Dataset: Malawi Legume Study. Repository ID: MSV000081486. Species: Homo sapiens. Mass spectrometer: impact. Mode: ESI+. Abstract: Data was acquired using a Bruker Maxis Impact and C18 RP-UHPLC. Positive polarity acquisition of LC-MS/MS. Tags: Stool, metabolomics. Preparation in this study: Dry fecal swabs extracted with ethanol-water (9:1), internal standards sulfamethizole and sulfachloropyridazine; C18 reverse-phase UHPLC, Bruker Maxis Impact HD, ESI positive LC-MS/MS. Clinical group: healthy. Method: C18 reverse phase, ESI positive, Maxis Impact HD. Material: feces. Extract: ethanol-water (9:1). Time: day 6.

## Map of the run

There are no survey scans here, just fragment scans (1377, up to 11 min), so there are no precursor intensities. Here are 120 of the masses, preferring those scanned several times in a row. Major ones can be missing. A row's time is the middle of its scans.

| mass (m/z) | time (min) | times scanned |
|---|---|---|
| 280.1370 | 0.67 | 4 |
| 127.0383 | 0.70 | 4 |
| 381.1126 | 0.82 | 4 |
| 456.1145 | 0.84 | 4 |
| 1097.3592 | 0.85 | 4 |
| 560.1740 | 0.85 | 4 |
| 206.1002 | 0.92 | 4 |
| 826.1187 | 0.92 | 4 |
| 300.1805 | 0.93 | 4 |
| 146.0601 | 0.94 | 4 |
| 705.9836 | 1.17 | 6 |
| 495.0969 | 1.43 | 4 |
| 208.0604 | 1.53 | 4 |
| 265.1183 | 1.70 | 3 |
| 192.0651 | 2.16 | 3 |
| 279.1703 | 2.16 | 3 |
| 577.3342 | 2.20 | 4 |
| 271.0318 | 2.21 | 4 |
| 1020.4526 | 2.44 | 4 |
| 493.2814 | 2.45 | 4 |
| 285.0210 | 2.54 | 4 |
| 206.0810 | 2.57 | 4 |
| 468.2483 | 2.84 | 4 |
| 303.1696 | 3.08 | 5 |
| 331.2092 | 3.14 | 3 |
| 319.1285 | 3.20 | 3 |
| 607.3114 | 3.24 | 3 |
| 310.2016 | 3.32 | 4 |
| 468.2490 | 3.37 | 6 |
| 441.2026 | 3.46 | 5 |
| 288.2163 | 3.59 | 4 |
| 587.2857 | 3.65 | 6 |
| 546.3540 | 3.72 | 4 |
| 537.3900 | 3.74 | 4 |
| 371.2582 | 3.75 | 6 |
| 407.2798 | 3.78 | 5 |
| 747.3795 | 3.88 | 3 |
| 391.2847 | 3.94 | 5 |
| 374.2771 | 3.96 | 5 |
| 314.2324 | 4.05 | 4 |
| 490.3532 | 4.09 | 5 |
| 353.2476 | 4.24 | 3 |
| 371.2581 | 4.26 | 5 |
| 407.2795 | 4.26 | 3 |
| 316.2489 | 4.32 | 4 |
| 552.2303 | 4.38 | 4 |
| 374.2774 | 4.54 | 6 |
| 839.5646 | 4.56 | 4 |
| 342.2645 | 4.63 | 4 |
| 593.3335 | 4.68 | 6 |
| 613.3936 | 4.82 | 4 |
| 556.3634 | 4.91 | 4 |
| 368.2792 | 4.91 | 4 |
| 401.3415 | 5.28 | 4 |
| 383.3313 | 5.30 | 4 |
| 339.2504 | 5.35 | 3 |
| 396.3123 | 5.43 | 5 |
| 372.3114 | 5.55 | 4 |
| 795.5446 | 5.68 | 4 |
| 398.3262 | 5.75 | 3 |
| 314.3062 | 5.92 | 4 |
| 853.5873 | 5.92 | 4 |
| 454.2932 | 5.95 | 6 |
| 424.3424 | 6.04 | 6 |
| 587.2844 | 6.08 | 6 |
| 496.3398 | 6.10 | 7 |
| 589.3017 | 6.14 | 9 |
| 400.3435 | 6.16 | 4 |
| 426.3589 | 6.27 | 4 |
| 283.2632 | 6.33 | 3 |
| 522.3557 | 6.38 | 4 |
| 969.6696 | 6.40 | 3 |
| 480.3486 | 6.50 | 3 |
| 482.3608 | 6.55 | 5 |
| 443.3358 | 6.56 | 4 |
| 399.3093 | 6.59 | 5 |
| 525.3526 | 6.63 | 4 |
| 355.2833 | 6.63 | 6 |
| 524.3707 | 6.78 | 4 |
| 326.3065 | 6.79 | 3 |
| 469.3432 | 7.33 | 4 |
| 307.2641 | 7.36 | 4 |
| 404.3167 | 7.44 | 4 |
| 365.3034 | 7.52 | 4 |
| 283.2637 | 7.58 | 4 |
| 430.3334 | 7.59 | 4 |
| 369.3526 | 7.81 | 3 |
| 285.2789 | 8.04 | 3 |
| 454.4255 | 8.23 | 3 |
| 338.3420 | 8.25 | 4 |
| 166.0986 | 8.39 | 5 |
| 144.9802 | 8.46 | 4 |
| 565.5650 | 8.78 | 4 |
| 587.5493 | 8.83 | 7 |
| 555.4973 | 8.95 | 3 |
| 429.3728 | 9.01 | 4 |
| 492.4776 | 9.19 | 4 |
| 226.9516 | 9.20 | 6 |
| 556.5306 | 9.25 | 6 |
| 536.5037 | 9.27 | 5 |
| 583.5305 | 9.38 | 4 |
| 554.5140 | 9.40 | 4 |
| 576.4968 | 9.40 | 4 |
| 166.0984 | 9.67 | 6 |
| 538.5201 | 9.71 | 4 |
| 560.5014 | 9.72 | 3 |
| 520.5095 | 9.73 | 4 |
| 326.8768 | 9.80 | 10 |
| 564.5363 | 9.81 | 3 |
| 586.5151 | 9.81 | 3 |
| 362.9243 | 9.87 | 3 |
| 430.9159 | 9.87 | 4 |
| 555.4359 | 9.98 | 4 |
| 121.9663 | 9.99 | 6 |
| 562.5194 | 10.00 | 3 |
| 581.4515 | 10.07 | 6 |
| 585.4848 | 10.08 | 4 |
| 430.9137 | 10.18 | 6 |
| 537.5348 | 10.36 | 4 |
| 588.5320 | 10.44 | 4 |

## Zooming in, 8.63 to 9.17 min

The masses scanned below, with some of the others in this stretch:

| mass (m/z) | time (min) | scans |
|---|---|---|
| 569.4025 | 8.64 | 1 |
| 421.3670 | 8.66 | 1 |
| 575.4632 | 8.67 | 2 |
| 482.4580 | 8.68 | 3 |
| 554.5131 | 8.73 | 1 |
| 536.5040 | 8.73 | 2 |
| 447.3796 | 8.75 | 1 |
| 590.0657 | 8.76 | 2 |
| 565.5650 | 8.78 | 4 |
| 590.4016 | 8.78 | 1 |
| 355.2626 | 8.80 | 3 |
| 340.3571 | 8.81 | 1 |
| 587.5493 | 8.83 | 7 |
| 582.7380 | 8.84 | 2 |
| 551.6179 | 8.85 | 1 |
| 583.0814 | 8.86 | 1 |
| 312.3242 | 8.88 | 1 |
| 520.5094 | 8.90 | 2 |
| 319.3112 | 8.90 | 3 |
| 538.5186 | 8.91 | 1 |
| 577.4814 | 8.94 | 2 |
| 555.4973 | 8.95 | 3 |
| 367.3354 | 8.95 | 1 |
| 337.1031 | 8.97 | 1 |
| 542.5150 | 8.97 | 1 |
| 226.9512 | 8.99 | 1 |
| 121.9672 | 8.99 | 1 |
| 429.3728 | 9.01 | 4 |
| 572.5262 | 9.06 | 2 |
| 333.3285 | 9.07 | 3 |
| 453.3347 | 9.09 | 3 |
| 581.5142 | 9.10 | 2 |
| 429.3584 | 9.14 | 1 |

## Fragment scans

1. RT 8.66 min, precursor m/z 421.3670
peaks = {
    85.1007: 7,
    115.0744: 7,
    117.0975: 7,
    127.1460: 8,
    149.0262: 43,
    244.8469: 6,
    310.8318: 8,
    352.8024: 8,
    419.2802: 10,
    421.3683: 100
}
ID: Small ions: 85.1007 C6H13+. No confident formula. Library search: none.

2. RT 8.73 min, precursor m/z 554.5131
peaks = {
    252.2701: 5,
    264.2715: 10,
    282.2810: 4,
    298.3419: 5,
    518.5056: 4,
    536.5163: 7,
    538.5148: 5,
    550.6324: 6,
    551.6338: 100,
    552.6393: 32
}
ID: The ion is C34H68NO4+. A better scan would help confirm this. Much of the strong signal is not assigned to this ion.

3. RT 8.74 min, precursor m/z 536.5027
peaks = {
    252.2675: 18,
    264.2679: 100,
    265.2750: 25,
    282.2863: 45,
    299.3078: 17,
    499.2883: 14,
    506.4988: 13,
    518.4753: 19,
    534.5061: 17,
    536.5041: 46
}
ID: Likely the lipid Cer 34:2;O2 (C34H65NO3, [M+H]+).

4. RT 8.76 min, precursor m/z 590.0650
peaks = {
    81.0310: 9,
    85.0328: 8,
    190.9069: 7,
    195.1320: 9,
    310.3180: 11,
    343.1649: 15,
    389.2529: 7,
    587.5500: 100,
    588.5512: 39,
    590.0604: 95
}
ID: Reads as inorganic or metal-containing ion. A better scan would help confirm this.

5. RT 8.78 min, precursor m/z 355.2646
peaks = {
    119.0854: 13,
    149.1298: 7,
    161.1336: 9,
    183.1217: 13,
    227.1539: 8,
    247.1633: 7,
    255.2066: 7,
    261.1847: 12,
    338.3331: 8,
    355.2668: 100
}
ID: Small ions: 119.0854 C9H11+. No confident formula. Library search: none.

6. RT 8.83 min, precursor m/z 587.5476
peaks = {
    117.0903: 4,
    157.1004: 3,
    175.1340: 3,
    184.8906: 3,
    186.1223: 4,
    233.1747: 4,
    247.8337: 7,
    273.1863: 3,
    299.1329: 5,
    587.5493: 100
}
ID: Best ion formula, uncertain: C36H72N2NaO2+. This ion alone may not settle the call.

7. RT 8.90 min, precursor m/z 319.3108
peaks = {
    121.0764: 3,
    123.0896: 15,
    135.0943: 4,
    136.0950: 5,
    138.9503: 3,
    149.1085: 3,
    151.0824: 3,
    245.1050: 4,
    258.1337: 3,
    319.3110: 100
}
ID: Best ion formula, uncertain: C21H39N2+.

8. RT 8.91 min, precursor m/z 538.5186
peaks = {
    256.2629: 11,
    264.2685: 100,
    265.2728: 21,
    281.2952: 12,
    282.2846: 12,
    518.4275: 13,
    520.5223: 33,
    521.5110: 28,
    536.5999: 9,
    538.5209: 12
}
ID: Tentatively the lipid Cer 34:1;O2 (C34H67NO3, [M+H]+).

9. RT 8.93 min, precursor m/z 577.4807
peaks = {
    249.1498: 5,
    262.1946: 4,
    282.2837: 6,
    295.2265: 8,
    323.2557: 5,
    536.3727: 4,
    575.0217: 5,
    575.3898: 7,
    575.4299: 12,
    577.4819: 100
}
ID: Best ion formula, uncertain: C36H65O5+. A better scan would help confirm this.

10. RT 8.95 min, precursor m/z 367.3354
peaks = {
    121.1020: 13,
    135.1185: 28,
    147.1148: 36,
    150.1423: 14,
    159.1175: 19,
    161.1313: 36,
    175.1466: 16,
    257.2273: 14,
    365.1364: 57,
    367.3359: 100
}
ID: Best ion formula, uncertain: C27H43+.

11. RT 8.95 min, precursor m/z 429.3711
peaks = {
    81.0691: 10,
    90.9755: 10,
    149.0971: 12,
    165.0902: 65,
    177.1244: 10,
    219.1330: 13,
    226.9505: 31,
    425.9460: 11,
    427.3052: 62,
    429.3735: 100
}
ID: The ion is C29H49O2+. A better scan would help confirm this.

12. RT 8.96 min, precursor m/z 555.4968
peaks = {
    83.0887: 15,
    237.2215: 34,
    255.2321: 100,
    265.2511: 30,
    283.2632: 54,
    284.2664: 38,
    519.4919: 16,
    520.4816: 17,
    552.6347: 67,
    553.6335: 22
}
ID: Best ion formula, uncertain: C34H67O5+. Much of the strong signal is not assigned to this ion.

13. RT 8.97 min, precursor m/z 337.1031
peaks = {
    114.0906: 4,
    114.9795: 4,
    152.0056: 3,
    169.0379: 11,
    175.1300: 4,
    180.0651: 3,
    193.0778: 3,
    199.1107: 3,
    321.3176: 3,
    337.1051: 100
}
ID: Best ion formula, uncertain: C18H18NaO5+. A better scan would help confirm this.

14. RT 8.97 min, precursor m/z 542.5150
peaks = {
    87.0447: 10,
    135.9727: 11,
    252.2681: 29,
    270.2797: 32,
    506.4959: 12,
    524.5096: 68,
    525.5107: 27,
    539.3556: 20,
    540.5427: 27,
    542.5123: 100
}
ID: The ion is C33H68NO4+.

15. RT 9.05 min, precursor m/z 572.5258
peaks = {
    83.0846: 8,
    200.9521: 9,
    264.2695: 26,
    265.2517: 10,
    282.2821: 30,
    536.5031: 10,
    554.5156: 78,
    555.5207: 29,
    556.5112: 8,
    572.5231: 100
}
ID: Likely formula C34H69NO5 ([M+H]+, ion C34H70NO5+). Class: Sphingolipids.
Peak assignments: 572.5231 precursor; 554.5156 C34H68NO4+ (loss of H2O); 536.5031 C34H66NO3+ (loss of 2 H2O); 265.2517 C18H33O+; 83.0846 C6H11+

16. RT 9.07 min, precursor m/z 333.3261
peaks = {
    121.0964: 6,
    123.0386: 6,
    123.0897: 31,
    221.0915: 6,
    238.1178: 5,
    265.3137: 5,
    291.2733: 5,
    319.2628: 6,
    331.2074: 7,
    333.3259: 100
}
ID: The ion is C22H41N2+. A better scan would help confirm this.

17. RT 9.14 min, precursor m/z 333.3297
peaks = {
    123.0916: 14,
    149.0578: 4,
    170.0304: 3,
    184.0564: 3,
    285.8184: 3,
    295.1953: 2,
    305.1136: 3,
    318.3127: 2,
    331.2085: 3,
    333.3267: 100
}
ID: Small ions: 123.0916 C7H11N2+. No confident formula. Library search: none.

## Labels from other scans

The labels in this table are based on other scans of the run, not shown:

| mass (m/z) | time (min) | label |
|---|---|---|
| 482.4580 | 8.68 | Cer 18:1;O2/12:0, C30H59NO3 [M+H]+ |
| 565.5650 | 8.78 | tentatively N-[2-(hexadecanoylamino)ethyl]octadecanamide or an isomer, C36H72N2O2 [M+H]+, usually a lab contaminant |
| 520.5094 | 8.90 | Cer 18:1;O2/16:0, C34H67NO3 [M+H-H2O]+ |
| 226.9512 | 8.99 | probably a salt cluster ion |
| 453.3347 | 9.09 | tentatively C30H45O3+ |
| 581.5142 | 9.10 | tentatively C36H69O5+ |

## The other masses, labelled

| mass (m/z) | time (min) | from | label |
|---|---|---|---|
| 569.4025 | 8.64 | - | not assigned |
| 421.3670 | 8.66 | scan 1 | not assigned |
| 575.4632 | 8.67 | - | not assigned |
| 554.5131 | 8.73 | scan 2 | probably C34H68NO4+ (the spectrum may be mixed) |
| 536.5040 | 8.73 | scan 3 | likely Cer 34:2;O2, C34H65NO3 [M+H]+ |
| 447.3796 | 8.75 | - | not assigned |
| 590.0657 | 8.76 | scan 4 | probably an inorganic or metal-containing ion |
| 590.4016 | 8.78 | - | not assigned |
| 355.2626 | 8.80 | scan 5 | not assigned |
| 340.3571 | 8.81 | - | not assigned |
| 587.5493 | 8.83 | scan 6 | tentatively C36H72N2NaO2+ |
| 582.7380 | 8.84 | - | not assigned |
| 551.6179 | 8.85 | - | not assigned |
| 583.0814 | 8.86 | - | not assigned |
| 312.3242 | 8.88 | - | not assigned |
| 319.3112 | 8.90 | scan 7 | tentatively C21H39N2+ |
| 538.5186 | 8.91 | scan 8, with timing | probably [M+H]+ of the molecule that gives 520.5094 (Cer 18:1;O2/16:0) |
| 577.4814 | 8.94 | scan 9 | tentatively C36H65O5+ |
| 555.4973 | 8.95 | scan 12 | tentatively C34H67O5+ (the spectrum may be mixed) |
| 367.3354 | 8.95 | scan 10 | tentatively C27H43+ |
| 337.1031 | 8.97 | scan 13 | tentatively C18H18NaO5+ |
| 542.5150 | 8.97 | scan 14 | probably C33H68NO4+ |
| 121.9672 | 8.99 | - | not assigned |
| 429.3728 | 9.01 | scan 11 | probably C29H49O2+ |
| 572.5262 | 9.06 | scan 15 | probably C34H69NO5 [M+H]+ |
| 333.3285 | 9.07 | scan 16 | probably C22H41N2+ |
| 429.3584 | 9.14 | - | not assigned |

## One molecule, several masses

- At 8.90 min, 2 masses probably come from one molecule, Cer 18:1;O2/16:0 (C34H67NO3): 520.5094 [M+H-H2O]+ and 538.5186 [M+H]+.